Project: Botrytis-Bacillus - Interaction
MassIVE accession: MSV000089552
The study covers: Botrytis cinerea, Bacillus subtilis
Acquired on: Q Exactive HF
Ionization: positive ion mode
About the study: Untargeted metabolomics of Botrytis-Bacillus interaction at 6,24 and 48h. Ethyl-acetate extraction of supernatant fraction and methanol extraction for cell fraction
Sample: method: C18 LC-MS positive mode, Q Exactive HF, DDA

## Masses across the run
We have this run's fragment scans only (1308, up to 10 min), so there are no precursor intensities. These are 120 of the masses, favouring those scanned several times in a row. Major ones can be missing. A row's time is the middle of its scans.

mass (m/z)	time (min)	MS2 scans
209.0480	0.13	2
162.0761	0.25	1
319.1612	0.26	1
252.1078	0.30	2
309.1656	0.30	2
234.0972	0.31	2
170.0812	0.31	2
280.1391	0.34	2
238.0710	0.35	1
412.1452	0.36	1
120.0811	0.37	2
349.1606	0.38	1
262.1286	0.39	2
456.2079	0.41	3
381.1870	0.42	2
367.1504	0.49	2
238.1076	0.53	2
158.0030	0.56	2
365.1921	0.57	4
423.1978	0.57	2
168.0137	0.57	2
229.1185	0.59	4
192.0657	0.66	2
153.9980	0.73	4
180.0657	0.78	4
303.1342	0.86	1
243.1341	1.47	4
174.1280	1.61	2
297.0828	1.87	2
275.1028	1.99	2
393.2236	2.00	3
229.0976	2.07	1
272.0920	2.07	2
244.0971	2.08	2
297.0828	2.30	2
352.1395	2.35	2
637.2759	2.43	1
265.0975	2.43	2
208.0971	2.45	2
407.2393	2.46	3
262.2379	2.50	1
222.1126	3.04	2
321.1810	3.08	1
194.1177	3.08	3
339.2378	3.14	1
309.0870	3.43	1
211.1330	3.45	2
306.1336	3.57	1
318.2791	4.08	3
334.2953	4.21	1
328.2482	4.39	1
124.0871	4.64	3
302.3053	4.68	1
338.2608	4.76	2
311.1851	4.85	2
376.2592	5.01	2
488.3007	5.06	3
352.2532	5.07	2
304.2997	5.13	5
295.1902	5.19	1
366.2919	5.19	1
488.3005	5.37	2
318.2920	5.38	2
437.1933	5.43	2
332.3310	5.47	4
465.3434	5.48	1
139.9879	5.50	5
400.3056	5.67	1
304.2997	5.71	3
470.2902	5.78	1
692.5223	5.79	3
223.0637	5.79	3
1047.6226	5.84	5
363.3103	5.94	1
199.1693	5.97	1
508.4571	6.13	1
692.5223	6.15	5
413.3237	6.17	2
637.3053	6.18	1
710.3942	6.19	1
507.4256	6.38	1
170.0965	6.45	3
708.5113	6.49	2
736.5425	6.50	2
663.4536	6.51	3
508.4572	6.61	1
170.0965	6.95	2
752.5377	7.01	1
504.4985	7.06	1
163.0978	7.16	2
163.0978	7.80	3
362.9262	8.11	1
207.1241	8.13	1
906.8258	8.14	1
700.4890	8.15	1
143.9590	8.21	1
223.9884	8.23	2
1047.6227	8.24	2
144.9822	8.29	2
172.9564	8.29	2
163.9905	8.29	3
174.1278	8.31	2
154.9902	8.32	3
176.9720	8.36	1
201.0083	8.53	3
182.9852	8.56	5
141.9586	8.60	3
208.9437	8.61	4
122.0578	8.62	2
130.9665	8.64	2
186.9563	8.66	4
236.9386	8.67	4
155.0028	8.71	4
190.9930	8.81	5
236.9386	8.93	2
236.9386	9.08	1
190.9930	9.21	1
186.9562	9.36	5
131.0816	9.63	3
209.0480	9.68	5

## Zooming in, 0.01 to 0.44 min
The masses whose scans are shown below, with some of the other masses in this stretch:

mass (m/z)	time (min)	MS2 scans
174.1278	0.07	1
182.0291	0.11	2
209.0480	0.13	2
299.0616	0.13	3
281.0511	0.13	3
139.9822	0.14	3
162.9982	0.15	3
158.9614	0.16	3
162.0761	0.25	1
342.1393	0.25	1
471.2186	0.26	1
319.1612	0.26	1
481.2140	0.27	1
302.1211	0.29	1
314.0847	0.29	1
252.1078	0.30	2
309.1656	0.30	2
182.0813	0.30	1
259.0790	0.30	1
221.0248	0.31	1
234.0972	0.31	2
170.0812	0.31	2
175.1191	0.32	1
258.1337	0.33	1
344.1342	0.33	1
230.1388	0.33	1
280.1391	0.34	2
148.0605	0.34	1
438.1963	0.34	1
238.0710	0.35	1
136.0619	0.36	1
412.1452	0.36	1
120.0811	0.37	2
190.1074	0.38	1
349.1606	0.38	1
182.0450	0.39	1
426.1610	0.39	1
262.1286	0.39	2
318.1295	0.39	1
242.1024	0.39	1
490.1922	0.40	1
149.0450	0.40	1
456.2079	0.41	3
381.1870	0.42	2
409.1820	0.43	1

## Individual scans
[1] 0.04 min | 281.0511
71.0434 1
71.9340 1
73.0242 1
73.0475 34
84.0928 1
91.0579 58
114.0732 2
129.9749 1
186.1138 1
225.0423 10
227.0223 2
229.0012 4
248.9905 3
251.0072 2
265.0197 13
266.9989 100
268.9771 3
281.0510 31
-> Reads as siloxane background ion.

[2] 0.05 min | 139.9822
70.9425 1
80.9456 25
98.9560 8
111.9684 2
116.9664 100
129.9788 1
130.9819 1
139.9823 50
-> Reads as inorganic or metal-containing ion.

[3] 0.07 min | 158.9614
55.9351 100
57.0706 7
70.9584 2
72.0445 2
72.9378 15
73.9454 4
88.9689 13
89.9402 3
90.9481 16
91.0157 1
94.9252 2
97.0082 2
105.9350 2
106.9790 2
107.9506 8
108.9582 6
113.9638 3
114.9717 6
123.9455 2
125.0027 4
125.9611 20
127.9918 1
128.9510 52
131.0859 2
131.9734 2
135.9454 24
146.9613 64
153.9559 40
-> Reads as salt cluster ion.

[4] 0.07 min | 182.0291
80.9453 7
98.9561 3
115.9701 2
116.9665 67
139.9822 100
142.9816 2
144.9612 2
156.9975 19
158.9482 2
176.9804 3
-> Reads as inorganic or metal-containing ion.

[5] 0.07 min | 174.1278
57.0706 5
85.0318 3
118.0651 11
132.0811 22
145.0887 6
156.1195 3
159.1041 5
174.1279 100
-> Likely 2,2,4-Trimethyl-1,2-dihydroquinoline, CC1=CC(C)(C)Nc2ccccc21 or a close isomer (C12H15N, [M+H]+).
Chance of each structure for C12H15N [M+H]+: 2,2,4-Trimethyl-1,2-dihydroquinoline, CC1=CC(C)(C)Nc2ccccc21: 0.48; something else: 0.52
Annotated peaks: m/z 174.1279 C12H16N+ (precursor); m/z 159.1041 C11H13N+•; m/z 145.0887 C10H11N+•; m/z 132.0811 C9H10N+ (loss of C3H6); m/z 118.0651 C8H8N+ (loss of C4H8); m/z 57.0706 C4H9+ (loss of C8H7N)

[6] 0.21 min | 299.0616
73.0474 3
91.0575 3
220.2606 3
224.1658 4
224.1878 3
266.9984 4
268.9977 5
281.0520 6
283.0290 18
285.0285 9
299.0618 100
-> Reads as metal adduct ion.

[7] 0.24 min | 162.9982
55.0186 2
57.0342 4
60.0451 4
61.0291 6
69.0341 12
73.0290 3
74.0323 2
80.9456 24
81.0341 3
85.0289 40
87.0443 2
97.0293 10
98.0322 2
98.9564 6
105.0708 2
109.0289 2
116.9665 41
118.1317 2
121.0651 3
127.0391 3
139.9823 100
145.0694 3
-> Reads as inorganic or metal-containing ion. A better scan would help confirm this.

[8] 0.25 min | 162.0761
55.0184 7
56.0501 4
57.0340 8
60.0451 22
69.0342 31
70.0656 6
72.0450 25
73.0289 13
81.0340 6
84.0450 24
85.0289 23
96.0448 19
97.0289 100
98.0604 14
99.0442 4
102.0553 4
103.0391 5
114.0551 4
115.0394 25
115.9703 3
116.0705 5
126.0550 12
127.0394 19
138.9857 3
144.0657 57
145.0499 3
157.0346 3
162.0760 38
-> [M+H-H2O]+ of C6H13NO5; a weak lead is Glucosamine, NC1C(O)OC(CO)C(O)C1O or something close to it.
Chance of each structure for C6H13NO5 [M+H-H2O]+: Glucosamine, NC1C(O)OC(CO)C(O)C1O: 0.35; 1-amino-3,4,5,6-tetrahydroxyhexan-2-one, NCC(=O)C(O)C(O)C(O)CO: 0.15; 3-amino-3-deoxy-glucopyranose, NC1C(O)C(O)OC(CO)C1O: 0.09; 2-amino-3,4,5,6-tetrahydroxyhexanal, NC(C=O)C(O)C(O)C(O)CO: 0.06; 4-amino-2-(hydroxymethyl)oxane-2,3,5-triol, NC1C(O)COC(O)(CO)C1O: 0.04; something else: 0.31
Annotated peaks: m/z 162.0760 C6H12NO4+ (precursor); m/z 144.0657 C6H10NO3+ (loss of H2O); m/z 127.0394 C6H7O3+ (loss of H2O + NH3); m/z 126.0550 C6H8NO2+ (loss of 2 H2O); m/z 116.0705 C5H10NO2+ (loss of CH2O2); m/z 115.0394 C5H7O3+ (loss of CH5NO); m/z 103.0391 C4H7O3+ (loss of C2H5NO); m/z 99.0442 C5H7O2+ (loss of CH5NO2); m/z 98.0604 C5H8NO+ (loss of CH2O2 + H2O); m/z 97.0289 C5H5O2+; m/z 96.0448 C5H6NO+; m/z 85.0289 C4H5O2+ (loss of C2H7NO2); m/z 84.0450 C4H6NO+ (loss of C2H6O3); m/z 81.0340 C5H5O+; m/z 73.0289 C3H5O2+ (loss of C3H7NO2); m/z 72.0450 C3H6NO+ (loss of C3H6O3); m/z 70.0656 C4H8N+ (loss of C2H4O4); m/z 69.0342 C4H5O+ (loss of C2H7NO3); m/z 60.0451 C2H6NO+ (loss of C4H6O3); m/z 57.0340 C3H5O+ (loss of C3H7NO3); m/z 55.0184 C3H3O+ (loss of C3H9NO3)

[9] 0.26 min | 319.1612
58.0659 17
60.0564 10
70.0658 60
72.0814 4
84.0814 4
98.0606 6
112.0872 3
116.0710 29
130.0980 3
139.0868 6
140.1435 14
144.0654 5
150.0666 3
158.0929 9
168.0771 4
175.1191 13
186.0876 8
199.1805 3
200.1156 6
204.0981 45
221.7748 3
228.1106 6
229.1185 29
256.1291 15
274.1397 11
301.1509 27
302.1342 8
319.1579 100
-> Losses from the precursor: NH3 to 302.1342, H2O to 301.1509, CH3NO to 274.1397. Small ions: 168.0771 C7H10N3O2+, 158.0929 C6H12N3O2+, 140.1435 C9H18N+, 139.0868 C7H11N2O+, 116.0710 C5H10NO2+, 112.0872 C5H10N3+, 98.0606 C5H8NO+, 84.0814 C5H10N+, 72.0814 C4H10N+.

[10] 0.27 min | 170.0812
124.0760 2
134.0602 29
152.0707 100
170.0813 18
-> Likely pyridoxine, Cc1ncc(CO)c(CO)c1O or a close isomer (C8H11NO3, [M+H]+).
Chance of each structure for C8H11NO3 [M+H]+: pyridoxine, Cc1ncc(CO)c(CO)c1O: 0.46; something else: 0.54
Annotated peaks: m/z 170.0813 C8H12NO3+ (precursor); m/z 152.0707 C8H10NO2+ (loss of H2O); m/z 134.0602 C8H8NO+ (loss of 2 H2O)

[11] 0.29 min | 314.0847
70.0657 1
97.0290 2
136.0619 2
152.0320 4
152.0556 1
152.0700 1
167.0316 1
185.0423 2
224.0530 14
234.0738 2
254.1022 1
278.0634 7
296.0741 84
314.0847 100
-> [M+Na]+ of C11H17NO8; a weak lead is N-Fructosyl pyroglutamate, O=C(O)C1CCC(=O)N1CC1(O)OC(CO)C(O)C1O or something close to it.
Chance of each structure for C11H17NO8 [M+Na]+: N-Fructosyl pyroglutamate, O=C(O)C1CCC(=O)N1CC1(O)OC(CO)C(O)C1O: 0.18; O=C(O)C1CCC(=O)N1CC1(O)OCC(O)C(O)C1O: 0.09; something else: 0.73
Annotated peaks: m/z 314.0847 C11H17NNaO8+ (precursor); m/z 296.0741 C11H15NNaO7+ (loss of H2O); m/z 224.0530 C8H11NNaO5+ (loss of C3H6O3); m/z 152.0320 C5H7NNaO3+ (loss of C6H10O5)

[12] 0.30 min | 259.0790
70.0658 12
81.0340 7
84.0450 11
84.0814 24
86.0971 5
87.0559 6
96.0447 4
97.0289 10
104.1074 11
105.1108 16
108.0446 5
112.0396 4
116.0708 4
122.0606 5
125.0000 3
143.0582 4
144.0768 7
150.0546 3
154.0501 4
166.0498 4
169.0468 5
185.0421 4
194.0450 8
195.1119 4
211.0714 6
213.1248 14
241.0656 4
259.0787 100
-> Small ions: 154.0501 C7H8NO3+, 144.0768 C5H10N3O2+, 122.0606 C7H8NO+, 116.0708 C5H10NO2+, 112.0396 C5H6NO2+, 108.0446 C6H6NO+, 97.0289 C5H5O2+, 96.0447 C5H6NO+, 87.0559 C3H7N2O+, 84.0814 C5H10N+, 84.0450 C4H6NO+, 81.0340 C5H5O+. Commonly read as 84.0814 (lysine or pipecolate immonium), 84.0450 (glutamate or glutamine fragment), though other structures fit.

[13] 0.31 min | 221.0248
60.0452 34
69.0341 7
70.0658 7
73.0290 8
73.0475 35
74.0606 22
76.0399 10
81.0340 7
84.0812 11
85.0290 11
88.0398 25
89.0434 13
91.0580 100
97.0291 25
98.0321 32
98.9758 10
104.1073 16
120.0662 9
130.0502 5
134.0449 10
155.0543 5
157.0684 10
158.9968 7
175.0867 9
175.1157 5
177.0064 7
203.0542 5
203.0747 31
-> Small ions: 97.0291 C5H5O2+, 88.0398 C3H6NO2+, 85.0290 C4H5O2+, 81.0340 C5H5O+, 76.0399 C2H6NO2+, 74.0606 C3H8NO+, 73.0290 C3H5O2+, 70.0658 C4H8N+, 69.0341 C4H5O+.

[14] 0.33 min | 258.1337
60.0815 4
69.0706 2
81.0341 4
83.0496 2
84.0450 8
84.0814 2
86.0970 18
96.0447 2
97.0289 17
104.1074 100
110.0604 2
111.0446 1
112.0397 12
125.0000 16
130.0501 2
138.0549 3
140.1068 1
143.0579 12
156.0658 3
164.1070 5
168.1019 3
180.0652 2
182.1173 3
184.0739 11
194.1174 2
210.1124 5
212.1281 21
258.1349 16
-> Ion formula C12H20NO5+; adduct and structure open. Class: Carboxylic acids and derivatives. A better scan would help confirm this.
Annotated peaks: m/z 258.1349 C12H20NO5+ (precursor); m/z 212.1281 C11H18NO3+ (loss of CH2O2); m/z 210.1124 C11H16NO3+ (loss of CH4O2); m/z 164.1070 C10H14NO+ (loss of C2H6O4); m/z 112.0397 C5H6NO2+ (loss of C7H14O3); m/z 104.1074 C5H14NO+ (loss of C7H6O4); m/z 97.0289 C5H5O2+ (loss of C7H15NO3); m/z 86.0970 C5H12N+ (loss of C7H8O5); m/z 84.0450 C4H6NO+ (loss of C8H14O4); m/z 60.0815 C3H10N+ (loss of C9H10O5)

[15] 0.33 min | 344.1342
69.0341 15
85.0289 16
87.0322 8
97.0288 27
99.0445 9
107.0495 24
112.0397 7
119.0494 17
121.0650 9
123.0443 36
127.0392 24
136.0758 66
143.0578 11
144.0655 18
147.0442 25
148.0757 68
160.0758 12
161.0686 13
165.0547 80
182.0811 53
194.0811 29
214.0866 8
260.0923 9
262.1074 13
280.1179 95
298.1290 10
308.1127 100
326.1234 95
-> Likely formula C15H21NO8 ([M+H]+, ion C15H22NO8+). Class: Carboxylic acids and derivatives.
Chance of each structure for C15H21NO8 [M+H]+: N-(1-deoxy-fructopyranos-1-yl)-tyrosine betaine, O=C(O)C(Cc1ccc(O)cc1)NCC1(O)OCC(O)C(O)C1O: 0.18; N-Fructosyl tyrosine, O=C(O)C(Cc1ccc(O)cc1)NCC1(O)OC(CO)C(O)C1O: 0.17; O=C(O)C(Cc1ccc(O)cc1)NCC(=O)C(O)C(O)C(O)CO: 0.03; something else: 0.62
Annotated peaks: m/z 326.1234 C15H20NO7+ (loss of H2O); m/z 308.1127 C15H18NO6+ (loss of 2 H2O); m/z 298.1290 C14H20NO6+ (loss of CH2O2); m/z 280.1179 C14H18NO5+ (loss of CH2O2 + H2O); m/z 262.1074 C14H16NO4+; m/z 260.0923 C14H14NO4+; m/z 214.0866 C13H12NO2+; m/z 194.0811 C10H12NO3+ (loss of C5H10O5); m/z 182.0811 C9H12NO3+ (loss of C6H10O5); m/z 165.0547 C9H9O3+ (loss of C6H13NO5); m/z 160.0758 C10H10NO+ (loss of C5H12O7); m/z 148.0757 C9H10NO+ (loss of C6H12O7); m/z 147.0442 C9H7O2+ (loss of C6H15NO6); m/z 144.0655 C6H10NO3+; m/z 136.0758 C8H10NO+; m/z 127.0392 C6H7O3+; m/z 123.0443 C7H7O2+; m/z 121.0650 C8H9O+; m/z 119.0494 C8H7O+; m/z 112.0397 C5H6NO2+; m/z 107.0495 C7H7O+; m/z 99.0445 C5H7O2+; m/z 97.0288 C5H5O2+; m/z 85.0289 C4H5O2+; m/z 69.0341 C4H5O+

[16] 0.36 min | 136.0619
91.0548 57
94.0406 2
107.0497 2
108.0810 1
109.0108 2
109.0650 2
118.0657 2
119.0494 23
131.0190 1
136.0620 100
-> Ion formula C5H6N5+; adduct and structure open.

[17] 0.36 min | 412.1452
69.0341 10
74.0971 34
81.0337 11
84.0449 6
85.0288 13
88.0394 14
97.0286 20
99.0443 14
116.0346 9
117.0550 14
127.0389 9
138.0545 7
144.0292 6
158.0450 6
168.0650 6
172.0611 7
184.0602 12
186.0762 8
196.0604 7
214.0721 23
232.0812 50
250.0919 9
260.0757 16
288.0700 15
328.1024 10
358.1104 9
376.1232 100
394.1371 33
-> Likely formula C15H25NO12 ([M+H]+, ion C15H26NO12+).
Annotated peaks: m/z 250.0919 C9H16NO7+ (loss of C6H10O5); m/z 232.0812 C9H14NO6+ (loss of C6H12O6); m/z 214.0721 C9H12NO5+ (loss of C6H14O7); m/z 196.0604 C9H10NO4+; m/z 186.0762 C8H12NO4+; m/z 184.0602 C8H10NO4+; m/z 172.0611 C7H10NO4+; m/z 168.0650 C8H10NO3+; m/z 158.0450 C6H8NO4+; m/z 144.0292 C5H6NO4+; m/z 138.0545 C7H8NO2+; m/z 127.0389 C6H7O3+; m/z 117.0550 C5H9O3+; m/z 116.0346 C4H6NO3+; m/z 99.0443 C5H7O2+; m/z 97.0286 C5H5O2+; m/z 88.0394 C3H6NO2+; m/z 85.0288 C4H5O2+; m/z 84.0449 C4H6NO+; m/z 81.0337 C5H5O+; m/z 74.0971 C4H12N+; m/z 69.0341 C4H5O+

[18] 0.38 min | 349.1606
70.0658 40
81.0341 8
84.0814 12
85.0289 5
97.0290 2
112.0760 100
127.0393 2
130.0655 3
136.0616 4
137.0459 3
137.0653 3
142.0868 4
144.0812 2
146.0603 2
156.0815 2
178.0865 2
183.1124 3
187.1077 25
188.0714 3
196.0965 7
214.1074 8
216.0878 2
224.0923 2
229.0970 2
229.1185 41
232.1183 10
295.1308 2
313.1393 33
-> Tentative composition C14H25N2O8+.
Chance of each structure for C14H24N2O8 [M+H]+: CC(NC(=O)C1CCCN1CC1(O)OC(CO)C(O)C1O)C(=O)O (in silico): 0.11; something else: 0.89
Annotated peaks: m/z 313.1393 C14H21N2O6+ (loss of 2 H2O); m/z 232.1183 C10H18NO5+ (loss of C4H7NO3); m/z 229.1185 C10H17N2O4+ (loss of C4H8O4); m/z 214.1074 C10H16NO4+ (loss of C4H9NO4); m/z 196.0965 C10H14NO3+ (loss of C4H11NO5); m/z 187.1077 C8H15N2O3+ (loss of C6H10O5); m/z 112.0760 C6H10NO+; m/z 85.0289 C4H5O2+; m/z 84.0814 C5H10N+; m/z 81.0341 C5H5O+; m/z 70.0658 C4H8N+

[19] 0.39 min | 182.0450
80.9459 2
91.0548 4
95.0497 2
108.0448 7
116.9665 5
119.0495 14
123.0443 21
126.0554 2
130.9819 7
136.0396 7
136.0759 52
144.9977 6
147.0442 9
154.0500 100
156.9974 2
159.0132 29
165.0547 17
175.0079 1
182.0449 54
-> Likely formula C8H7NO4 ([M+H]+, ion C8H8NO4+). Class: Pyridines and derivatives.
Annotated peaks: m/z 182.0449 C8H8NO4+ (precursor); m/z 154.0500 C7H8NO3+ (loss of CO); m/z 136.0396 C7H6NO2+ (loss of CH2O2); m/z 123.0443 C7H7O2+ (loss of CHNO2); m/z 108.0448 C6H6NO+ (loss of C2H2O3); m/z 91.0548 C7H7+ (loss of CHNO4)

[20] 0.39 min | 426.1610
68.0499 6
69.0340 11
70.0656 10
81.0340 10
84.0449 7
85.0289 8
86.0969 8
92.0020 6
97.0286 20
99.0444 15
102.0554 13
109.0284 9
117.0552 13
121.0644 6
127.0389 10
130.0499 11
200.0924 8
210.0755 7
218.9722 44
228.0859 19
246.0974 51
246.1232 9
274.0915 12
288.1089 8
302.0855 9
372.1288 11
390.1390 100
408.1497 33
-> Ion formula C16H28NO12+; adduct and structure open.

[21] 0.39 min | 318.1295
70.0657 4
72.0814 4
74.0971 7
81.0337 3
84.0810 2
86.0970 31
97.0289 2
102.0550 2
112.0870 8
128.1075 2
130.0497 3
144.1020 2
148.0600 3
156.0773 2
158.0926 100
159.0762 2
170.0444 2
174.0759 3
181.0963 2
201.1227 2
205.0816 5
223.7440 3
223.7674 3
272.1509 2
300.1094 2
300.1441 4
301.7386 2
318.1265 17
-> Likely formula C12H19N3O7 ([M+H]+, ion C12H20N3O7+). A better scan would help confirm this.
Chance of each structure for C12H19N3O7 [M+H]+: <small>D</small>-Fructose-<small>L</small>-histidine, O=C(O)C(Cc1cnc[nH]1)NCC(=O)C(O)C(O)C(O)CO: 0.12; N-(1-Deoxy-1-fructosyl)histidine, O=C(O)C(Cc1c[nH]cn1)NCC1(O)OC(CO)C(O)C1O: 0.05; something else: 0.83
Annotated peaks: m/z 205.0816 C7H13N2O5+ (loss of C5H7NO2); m/z 158.0926 C6H12N3O2+ (loss of C6H8O5); m/z 112.0870 C5H10N3+; m/z 86.0970 C5H12N+; m/z 74.0971 C4H12N+; m/z 70.0657 C4H8N+

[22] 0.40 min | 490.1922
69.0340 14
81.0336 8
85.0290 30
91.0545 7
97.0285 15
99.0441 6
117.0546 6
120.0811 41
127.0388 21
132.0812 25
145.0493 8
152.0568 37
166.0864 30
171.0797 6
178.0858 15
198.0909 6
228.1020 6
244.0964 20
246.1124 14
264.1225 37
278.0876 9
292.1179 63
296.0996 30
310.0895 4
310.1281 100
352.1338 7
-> Likely formula C21H31NO12 ([M+H]+, ion C21H32NO12+). Class: Carboxylic acids and derivatives.
Chance of each structure for C21H31NO12 [M+H]+: O=C(O)C(Cc1ccccc1)NCC1(O)OCC(O)C(OC2OC(CO)C(O)C(O)C2O)C1O: 0.24; O=C(O)C(Cc1ccccc1)NCC1(O)OC(CO)C(OC2OC(CO)C(O)C(O)C2O)C1O (in silico): 0.06; something else: 0.70
Annotated peaks: m/z 292.1179 C15H18NO5+ (loss of C6H14O7); m/z 278.0876 C10H16NO8+; m/z 246.1124 C14H16NO3+; m/z 228.1020 C14H14NO2+; m/z 198.0909 C13H12NO+; m/z 178.0858 C10H12NO2+; m/z 166.0864 C9H12NO2+; m/z 145.0493 C6H9O4+; m/z 132.0812 C9H10N+; m/z 127.0388 C6H7O3+; m/z 120.0811 C8H10N+; m/z 117.0546 C5H9O3+; m/z 99.0441 C5H7O2+; m/z 97.0285 C5H5O2+; m/z 91.0545 C7H7+; m/z 85.0290 C4H5O2+; m/z 81.0336 C5H5O+; m/z 69.0340 C4H5O+

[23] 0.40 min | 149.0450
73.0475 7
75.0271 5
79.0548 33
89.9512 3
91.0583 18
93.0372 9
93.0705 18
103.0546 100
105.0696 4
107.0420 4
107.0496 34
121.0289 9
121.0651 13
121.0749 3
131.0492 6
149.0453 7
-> Small ions: 79.0548 C6H7+.

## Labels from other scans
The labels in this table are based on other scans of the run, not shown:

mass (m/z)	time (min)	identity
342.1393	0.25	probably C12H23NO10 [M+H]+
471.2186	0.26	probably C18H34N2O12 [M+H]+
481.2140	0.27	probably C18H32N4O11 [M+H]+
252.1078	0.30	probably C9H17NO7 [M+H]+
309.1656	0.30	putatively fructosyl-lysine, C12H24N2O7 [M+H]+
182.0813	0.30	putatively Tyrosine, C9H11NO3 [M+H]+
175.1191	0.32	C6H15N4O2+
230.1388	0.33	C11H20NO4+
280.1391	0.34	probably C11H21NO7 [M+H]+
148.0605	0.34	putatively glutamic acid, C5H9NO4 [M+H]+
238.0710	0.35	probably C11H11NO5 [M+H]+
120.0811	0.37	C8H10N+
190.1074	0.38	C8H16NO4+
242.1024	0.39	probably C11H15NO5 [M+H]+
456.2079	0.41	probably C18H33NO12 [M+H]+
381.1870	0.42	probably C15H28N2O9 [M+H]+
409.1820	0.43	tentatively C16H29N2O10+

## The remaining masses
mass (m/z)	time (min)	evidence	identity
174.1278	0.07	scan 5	likely 2,2,4-Trimethyl-1,2-dihydroquinoline or an isomer, C12H15N [M+H]+, usually a lab contaminant
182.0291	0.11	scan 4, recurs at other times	probably an inorganic or metal-containing ion (perhaps background, or a peak's tail)
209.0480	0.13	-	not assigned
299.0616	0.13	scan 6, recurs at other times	probably a metal adduct ion (perhaps background, or a peak's tail)
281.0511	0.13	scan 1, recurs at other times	probably a siloxane background ion (perhaps background, or a peak's tail)
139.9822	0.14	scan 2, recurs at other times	probably an inorganic or metal-containing ion (perhaps background, or a peak's tail)
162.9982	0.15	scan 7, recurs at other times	probably an inorganic or metal-containing ion (perhaps background, or a peak's tail)
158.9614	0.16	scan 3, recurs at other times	probably a salt cluster ion (perhaps background, or a peak's tail)
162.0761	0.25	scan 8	tentatively Glucosamine or an isomer, C6H13NO5 [M+H-H2O]+
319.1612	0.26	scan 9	not assigned
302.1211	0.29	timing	probably [M+Na]+ of the molecule that gives 280.1391 (C11H21NO7)
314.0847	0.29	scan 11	tentatively N-Fructosyl pyroglutamate or an isomer, C11H17NO8 [M+Na]+
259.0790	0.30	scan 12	not assigned
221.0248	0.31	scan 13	not assigned
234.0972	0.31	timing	probably [M+H-H2O]+ of the molecule that gives 252.1078 (C9H17NO7)
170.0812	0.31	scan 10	likely pyridoxine or an isomer, C8H11NO3 [M+H]+
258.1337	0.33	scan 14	probably C12H20NO5+
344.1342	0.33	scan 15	probably C15H21NO8 [M+H]+
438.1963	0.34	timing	probably [M+H-H2O]+ of the molecule that gives 456.2079 (C18H33NO12)
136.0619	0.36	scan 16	probably C5H6N5+
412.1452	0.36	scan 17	probably C15H25NO12 [M+H]+
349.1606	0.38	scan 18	tentatively C14H25N2O8+
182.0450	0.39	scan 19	probably C8H7NO4 [M+H]+
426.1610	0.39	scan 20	probably C16H28NO12+
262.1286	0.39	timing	probably [M+H-H2O]+ of the molecule that gives 280.1391 (C11H21NO7)
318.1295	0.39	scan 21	probably C12H19N3O7 [M+H]+
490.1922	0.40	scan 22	probably C21H31NO12 [M+H]+
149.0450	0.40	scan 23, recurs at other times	not assigned (perhaps background, or a peak's tail)

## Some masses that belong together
- At 0.30 min, 2 masses probably come from one molecule, C9H17NO7: 252.1078 [M+H]+ and 234.0972 [M+H-H2O]+.
- At 0.34 min, 3 masses probably come from one molecule, C11H21NO7: 280.1391 [M+H]+, 302.1211 [M+Na]+ and 262.1286 [M+H-H2O]+.
- At 0.41 min, 2 masses probably come from one molecule, C18H33NO12: 456.2079 [M+H]+ and 438.1963 [M+H-H2O]+.